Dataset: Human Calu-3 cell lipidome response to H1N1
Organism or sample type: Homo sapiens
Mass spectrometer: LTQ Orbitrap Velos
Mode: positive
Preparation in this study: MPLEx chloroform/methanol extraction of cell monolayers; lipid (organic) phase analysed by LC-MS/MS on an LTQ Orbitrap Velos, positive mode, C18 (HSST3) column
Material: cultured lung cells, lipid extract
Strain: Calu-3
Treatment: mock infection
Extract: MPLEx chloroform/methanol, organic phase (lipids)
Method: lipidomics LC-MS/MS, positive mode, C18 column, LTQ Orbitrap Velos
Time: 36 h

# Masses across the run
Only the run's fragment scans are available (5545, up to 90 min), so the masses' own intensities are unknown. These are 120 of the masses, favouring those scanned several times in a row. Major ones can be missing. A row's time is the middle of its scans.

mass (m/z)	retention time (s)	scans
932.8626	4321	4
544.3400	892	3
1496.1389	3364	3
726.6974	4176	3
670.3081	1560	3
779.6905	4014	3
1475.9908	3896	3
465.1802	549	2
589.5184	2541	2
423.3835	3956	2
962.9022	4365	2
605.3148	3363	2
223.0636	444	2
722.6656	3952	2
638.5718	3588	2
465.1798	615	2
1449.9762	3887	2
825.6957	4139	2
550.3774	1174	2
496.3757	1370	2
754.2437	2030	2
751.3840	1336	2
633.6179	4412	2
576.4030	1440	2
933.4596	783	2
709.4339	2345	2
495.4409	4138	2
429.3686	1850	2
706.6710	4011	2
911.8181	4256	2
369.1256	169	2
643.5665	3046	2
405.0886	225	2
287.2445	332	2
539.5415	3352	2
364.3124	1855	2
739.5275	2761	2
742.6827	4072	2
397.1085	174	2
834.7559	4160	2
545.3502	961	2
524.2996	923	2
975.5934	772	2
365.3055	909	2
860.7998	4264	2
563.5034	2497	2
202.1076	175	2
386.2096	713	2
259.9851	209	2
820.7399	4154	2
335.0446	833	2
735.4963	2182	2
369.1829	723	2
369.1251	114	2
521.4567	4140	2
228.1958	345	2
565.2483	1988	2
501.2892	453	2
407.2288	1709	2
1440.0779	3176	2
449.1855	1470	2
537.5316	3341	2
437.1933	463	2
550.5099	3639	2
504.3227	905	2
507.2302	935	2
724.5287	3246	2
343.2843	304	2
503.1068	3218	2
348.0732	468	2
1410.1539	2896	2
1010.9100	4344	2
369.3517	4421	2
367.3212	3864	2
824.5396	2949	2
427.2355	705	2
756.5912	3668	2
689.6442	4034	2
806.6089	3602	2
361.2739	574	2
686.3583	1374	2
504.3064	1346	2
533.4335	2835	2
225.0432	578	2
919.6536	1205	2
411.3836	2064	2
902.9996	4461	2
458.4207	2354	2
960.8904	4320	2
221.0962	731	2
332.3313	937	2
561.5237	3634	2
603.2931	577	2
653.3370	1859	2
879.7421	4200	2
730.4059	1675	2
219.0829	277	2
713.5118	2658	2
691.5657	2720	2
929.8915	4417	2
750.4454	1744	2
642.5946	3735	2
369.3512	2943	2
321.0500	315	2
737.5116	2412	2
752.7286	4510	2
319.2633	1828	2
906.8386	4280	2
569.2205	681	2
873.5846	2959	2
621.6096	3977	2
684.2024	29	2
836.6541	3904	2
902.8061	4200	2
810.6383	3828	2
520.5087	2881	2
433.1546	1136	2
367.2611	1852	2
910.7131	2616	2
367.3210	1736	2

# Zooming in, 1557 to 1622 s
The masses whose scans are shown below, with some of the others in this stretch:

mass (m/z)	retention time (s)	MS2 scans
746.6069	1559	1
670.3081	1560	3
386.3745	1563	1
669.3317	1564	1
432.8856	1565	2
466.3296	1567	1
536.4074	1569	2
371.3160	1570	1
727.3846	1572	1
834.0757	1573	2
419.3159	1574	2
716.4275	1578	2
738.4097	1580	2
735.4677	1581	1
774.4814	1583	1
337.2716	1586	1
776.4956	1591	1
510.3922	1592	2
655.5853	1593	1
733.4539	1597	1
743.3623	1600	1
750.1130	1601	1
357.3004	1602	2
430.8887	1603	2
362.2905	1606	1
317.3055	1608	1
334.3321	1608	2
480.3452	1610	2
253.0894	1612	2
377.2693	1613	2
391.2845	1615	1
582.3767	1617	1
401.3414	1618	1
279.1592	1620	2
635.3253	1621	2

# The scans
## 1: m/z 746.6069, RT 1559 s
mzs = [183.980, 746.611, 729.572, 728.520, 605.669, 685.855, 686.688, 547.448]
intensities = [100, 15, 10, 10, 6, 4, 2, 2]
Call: Tentative composition C42H85NO7P+.

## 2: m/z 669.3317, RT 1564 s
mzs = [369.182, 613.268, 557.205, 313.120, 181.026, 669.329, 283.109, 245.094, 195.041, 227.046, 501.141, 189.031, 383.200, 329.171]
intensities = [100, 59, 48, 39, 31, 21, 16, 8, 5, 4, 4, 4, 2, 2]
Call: Precursor loses C4H8 to 613.268. Candidate ion formulas, none certain: C41H46N2NaO5+ 0.12.

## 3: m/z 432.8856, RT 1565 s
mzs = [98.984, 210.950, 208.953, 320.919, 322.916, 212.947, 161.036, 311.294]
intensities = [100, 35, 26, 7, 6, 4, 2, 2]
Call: Reads as inorganic or metal-containing ion. Confidence 0.80.

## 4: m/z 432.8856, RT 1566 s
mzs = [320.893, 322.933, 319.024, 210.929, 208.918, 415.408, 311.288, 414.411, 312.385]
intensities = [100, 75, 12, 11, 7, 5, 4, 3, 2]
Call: Reads as inorganic or metal-containing ion. A better scan would help confirm this. Confidence 0.78.

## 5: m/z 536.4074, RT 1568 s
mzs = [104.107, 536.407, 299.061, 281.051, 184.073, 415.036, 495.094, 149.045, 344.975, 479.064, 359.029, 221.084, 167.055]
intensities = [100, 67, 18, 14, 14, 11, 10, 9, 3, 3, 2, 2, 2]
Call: Candidate ion formulas, none certain: C28H59NO6P+ 0.62. Top candidate: [M+H]+ of C28H58NO6P. Assuming C28H59NO6P+: fragments: 184.073 C5H15NO4P+, 104.107 C5H14NO+.

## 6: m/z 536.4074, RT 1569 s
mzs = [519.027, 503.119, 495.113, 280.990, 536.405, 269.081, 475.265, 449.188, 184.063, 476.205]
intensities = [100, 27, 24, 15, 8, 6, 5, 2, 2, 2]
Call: Ion formula C28H59NO6P+; adduct and structure open. A better scan would help confirm this. Much of the strong signal is not assigned to this ion.

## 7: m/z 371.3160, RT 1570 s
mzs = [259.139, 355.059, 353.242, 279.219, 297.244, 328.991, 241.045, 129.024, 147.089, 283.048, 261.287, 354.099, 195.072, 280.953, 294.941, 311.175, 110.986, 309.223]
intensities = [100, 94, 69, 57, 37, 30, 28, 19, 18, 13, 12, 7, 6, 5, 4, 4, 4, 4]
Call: Ion formula C22H43O4+; adduct and structure open. A better scan would help confirm this. Much of the strong signal is not assigned to this ion.

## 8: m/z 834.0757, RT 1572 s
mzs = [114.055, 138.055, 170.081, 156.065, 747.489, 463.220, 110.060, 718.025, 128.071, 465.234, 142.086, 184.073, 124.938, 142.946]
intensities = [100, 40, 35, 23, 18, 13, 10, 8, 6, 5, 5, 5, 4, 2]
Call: Fragments with one fitting formula: 170.081 C8H12NO3+, 156.065 C7H10NO3+, 142.086 C7H12NO2+, 138.055 C7H8NO2+, 128.071 C6H10NO2+, 114.055 C5H8NO2+, 110.060 C6H8NO+.

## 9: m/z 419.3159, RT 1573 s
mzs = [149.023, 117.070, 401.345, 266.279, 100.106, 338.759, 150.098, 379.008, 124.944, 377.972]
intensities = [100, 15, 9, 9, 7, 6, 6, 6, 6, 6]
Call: Ion C26H43O4+, likely [M+H]+ of C26H42O4; structure open. Confidence 0.86. Likely class: Benzene and substituted derivatives.
Annotated peaks: 117.070: C9H9+; 149.023: C8H5O3+
Structure candidates for C26H42O4 [M+H]+, most likely first: Diisononyl phthalate, CC(C)CCCCCCOC(=O)c1ccccc1C(=O)OCCCCCCC(C)C (0.20); Octyl decyl phthalate, CCCCCCCCCCOC(=O)c1ccccc1C(=O)OCCCCCCCC (0.06); Dinonyl phthalate, CCCCCCCCCOC(=O)c1ccccc1C(=O)OCCCCCCCCC (0.03); not listed (0.71)

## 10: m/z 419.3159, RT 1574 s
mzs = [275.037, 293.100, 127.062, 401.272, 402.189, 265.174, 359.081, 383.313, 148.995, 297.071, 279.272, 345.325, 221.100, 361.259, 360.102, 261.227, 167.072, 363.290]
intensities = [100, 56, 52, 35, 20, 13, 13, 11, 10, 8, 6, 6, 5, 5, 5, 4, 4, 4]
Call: Ion formula C26H43O4+; adduct and structure open. A better scan would help confirm this. Much of the strong signal is not assigned to this ion.

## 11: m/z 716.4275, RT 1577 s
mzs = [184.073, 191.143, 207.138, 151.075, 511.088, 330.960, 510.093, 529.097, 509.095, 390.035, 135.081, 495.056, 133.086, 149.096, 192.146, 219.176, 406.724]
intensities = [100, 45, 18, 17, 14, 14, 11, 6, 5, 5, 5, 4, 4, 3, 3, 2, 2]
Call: phosphatidylcholine; PC 32:9; C40H62NO8P; [M+H]+. Only the total of carbons and double bonds is known.
Annotated peaks: 135.081: C9H11O+; 151.075: C9H11O2+; 184.073: C5H15NO4P+; 191.143: C13H19O+; 207.138: C13H19O2+

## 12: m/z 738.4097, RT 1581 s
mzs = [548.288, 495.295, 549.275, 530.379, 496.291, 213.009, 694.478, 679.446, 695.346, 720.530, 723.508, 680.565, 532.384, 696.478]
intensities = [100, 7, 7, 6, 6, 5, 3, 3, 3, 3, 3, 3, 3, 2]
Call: Comes out with scan 11, and the two masses fit one molecule, C40H62NO8P, as [M+H]+ there and [M+Na]+ here. From this scan alone: Candidate ion formulas, none certain: C35H64NO13S+ 0.40.

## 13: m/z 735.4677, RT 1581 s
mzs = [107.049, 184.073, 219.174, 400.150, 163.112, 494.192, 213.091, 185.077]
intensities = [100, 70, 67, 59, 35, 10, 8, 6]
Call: Fragments with one fitting formula: 163.112 C11H15O+, 107.049 C7H7O+.

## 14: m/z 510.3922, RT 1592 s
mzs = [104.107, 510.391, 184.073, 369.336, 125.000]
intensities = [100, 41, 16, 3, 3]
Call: A weak lead: LPC O-18:0, C26H56NO6P, [M+H]+. Confidence 0.55.
Annotated peaks: 104.107: C5H14NO+; 184.073: C5H15NO4P+; 510.391: precursor

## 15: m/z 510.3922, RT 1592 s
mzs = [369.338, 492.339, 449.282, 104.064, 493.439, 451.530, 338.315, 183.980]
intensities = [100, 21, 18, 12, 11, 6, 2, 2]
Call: Tentative composition C26H57NO6P+.

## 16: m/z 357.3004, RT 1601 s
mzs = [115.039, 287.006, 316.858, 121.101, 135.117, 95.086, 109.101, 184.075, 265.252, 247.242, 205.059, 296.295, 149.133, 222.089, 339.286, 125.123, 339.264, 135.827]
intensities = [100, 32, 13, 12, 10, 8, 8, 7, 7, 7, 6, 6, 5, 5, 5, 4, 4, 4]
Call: Ion C21H41O4+, likely [M+H]+ of C21H40O4; structure open. Confidence 0.84. Likely class: Fatty Acyls.
Annotated peaks: 95.086: C7H11+; 109.101: C8H13+; 115.039: C5H7O3+; 121.101: C9H13+; 135.117: C10H15+; 149.133: C11H17+; 247.242: C18H31+; 265.252: C18H33O+ (loss of C3H8O3)
Structure candidates for C21H40O4 [M+H]+, most likely first: 5-hexadecoxy-5-oxopentanoic acid, CCCCCCCCCCCCCCCCOC(=O)CCCC(=O)O (0.06); bis(2-ethylhexyl) pentanedioate, CCCCC(CC)COC(=O)CCCC(=O)OCC(CC)CCCC (0.06); not listed (0.88)

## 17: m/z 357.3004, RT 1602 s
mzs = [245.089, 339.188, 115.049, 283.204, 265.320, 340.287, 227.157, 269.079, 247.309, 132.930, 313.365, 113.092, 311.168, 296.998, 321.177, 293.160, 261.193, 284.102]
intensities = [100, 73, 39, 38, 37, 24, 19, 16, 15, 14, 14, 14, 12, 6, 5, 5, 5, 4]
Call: Ion formula C21H41O4+; adduct and structure open. A better scan would help confirm this. Much of the strong signal is not assigned to this ion.

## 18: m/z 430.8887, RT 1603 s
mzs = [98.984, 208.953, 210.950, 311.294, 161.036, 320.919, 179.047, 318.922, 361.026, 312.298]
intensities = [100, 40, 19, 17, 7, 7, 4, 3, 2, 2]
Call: Reads as inorganic or metal-containing ion. Confidence 0.80.

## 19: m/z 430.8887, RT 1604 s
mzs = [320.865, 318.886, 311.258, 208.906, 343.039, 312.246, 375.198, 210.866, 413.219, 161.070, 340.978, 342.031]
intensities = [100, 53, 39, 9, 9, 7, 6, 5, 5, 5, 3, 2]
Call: Reads as inorganic or metal-containing ion. A better scan would help confirm this. Confidence 0.78.

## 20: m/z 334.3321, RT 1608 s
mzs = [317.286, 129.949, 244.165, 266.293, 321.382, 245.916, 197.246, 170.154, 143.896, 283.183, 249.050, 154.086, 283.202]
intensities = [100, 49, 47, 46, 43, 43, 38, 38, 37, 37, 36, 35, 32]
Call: Tentative composition C19H44NO3+. A better scan would help confirm this.

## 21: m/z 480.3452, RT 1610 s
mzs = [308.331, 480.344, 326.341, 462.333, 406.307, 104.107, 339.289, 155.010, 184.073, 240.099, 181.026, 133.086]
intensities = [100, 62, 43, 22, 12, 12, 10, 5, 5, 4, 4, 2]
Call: Probably LPE O-19:1, C24H50NO6P, as [M+H]+. Confidence 0.85.
Annotated peaks: 104.107: C5H14NO+; 155.010: C3H8O5P+; 184.073: C5H15NO4P+; 240.099: C8H19NO5P+; 308.331: C21H42N+ (loss of C3H9O6P); 326.341: C21H44NO+ (loss of C3H7O5P); 339.289: C21H39O3+; 406.307: C21H45NO4P+ (loss of C3H6O2); 462.333: C24H49NO5P+ (loss of H2O); 480.344: precursor

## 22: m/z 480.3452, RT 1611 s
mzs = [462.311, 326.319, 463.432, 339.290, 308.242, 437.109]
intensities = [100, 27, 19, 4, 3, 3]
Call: Ion formula C24H51NO6P+; adduct and structure open. Confidence 0.97. Likely class: Glycerophospholipids. A better scan would help confirm this.
Annotated peaks: 339.290: C21H39O3+

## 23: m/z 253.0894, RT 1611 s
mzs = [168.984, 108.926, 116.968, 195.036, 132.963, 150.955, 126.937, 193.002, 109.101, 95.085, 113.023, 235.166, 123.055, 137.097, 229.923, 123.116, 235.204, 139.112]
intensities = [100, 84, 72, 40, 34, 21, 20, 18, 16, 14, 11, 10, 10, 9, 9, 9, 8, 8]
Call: Fragments with one fitting formula: 139.112 C9H15O+, 137.097 C9H13O+, 123.055 C6H7N2O+, 113.023 C5H5O3+, 109.101 C8H13+, 95.085 C7H11+.

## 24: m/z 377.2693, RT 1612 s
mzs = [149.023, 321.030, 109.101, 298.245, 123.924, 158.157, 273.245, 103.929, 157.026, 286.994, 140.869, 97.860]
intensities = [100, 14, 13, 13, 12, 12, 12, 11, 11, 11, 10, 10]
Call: Tentative composition C23H37O4+. A better scan would help confirm this. Confidence 0.83.
Annotated peaks: 109.101: C8H13+; 149.023: C8H5O3+

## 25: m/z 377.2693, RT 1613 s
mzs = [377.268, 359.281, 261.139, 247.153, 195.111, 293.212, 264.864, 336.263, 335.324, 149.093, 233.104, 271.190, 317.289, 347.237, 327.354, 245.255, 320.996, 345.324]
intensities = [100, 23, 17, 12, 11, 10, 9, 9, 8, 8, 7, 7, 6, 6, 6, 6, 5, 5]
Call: Tentative composition C23H37O4+. A better scan would help confirm this.

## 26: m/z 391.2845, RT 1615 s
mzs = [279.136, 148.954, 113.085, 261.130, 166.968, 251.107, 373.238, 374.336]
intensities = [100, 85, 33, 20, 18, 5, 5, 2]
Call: Tentative composition C24H39O4+. A better scan would help confirm this. Much of the strong signal is not assigned to this ion.

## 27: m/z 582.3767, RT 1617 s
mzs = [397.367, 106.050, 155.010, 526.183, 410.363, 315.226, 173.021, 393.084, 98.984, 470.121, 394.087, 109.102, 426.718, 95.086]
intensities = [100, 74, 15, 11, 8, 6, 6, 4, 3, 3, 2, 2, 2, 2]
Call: A weak lead: LPS 22:0, C28H56NO9P, [M+H]+. Confidence 0.51.
Annotated peaks: 106.050: C3H8NO3+; 155.010: C3H8O5P+; 173.021: C3H10O6P+; 397.367: C25H49O3+ (loss of C3H8NO6P); 410.363: C25H48NO3+ (loss of C3H9O6P)

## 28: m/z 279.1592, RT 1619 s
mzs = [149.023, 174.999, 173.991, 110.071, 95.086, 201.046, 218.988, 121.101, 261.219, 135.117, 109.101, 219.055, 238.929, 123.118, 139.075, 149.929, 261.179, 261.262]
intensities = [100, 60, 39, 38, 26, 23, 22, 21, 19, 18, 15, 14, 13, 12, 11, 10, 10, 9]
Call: Tentative composition C16H23O4+.

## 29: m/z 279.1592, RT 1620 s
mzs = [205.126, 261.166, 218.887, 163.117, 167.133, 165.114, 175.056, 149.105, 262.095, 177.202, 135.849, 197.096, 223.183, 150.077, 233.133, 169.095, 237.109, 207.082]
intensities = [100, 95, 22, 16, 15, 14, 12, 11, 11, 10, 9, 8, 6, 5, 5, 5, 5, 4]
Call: Tentative composition C16H23O4+. A better scan would help confirm this. Much of the strong signal is not assigned to this ion.

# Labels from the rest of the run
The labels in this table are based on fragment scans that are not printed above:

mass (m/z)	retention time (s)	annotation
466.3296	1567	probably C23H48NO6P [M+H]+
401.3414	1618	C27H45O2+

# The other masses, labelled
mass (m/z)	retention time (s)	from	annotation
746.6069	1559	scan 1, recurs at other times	tentatively C42H85NO7P+ (perhaps background, or a peak's tail)
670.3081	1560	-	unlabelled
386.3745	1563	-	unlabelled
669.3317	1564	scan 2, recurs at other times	unlabelled (perhaps background, or a peak's tail)
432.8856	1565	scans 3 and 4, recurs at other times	probably an inorganic or metal-containing ion (perhaps background, or a peak's tail)
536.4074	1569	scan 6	probably C28H59NO6P+ (the spectrum may be mixed)
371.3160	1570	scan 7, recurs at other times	probably C22H43O4+ (the spectrum may be mixed) (perhaps background, or a peak's tail)
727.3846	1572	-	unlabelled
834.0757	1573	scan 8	unlabelled
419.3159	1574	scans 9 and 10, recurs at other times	probably C26H42O4 [M+H]+ (perhaps background, or a peak's tail)
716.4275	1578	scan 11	PC 32:9, C40H62NO8P [M+H]+
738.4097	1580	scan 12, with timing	probably [M+Na]+ of the molecule that gives 716.4275 (PC 32:9)
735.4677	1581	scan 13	unlabelled
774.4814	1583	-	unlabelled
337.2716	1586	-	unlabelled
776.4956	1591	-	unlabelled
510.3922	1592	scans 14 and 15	tentatively LPC O-18:0, C26H56NO6P [M+H]+
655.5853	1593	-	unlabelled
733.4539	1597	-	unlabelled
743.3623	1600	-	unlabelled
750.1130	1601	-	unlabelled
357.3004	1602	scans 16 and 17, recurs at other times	probably C21H40O4 [M+H]+ (perhaps background, or a peak's tail)
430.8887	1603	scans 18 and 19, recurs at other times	probably an inorganic or metal-containing ion (perhaps background, or a peak's tail)
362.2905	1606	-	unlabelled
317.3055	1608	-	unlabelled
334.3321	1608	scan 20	tentatively C19H44NO3+
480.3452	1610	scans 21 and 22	likely LPE O-19:1, C24H50NO6P [M+H]+
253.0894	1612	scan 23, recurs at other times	unlabelled (perhaps background, or a peak's tail)
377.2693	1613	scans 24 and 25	tentatively C23H37O4+
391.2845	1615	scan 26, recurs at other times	tentatively C24H39O4+ (the spectrum may be mixed) (perhaps background, or a peak's tail)
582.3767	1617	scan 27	tentatively LPS 22:0, C28H56NO9P [M+H]+
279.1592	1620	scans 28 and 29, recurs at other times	tentatively C16H23O4+ (perhaps background, or a peak's tail)
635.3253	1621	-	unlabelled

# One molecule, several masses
- At 1578 s, 2 masses probably come from one molecule, PC 32:9 (C40H62NO8P): 716.4275 [M+H]+ and 738.4097 [M+Na]+.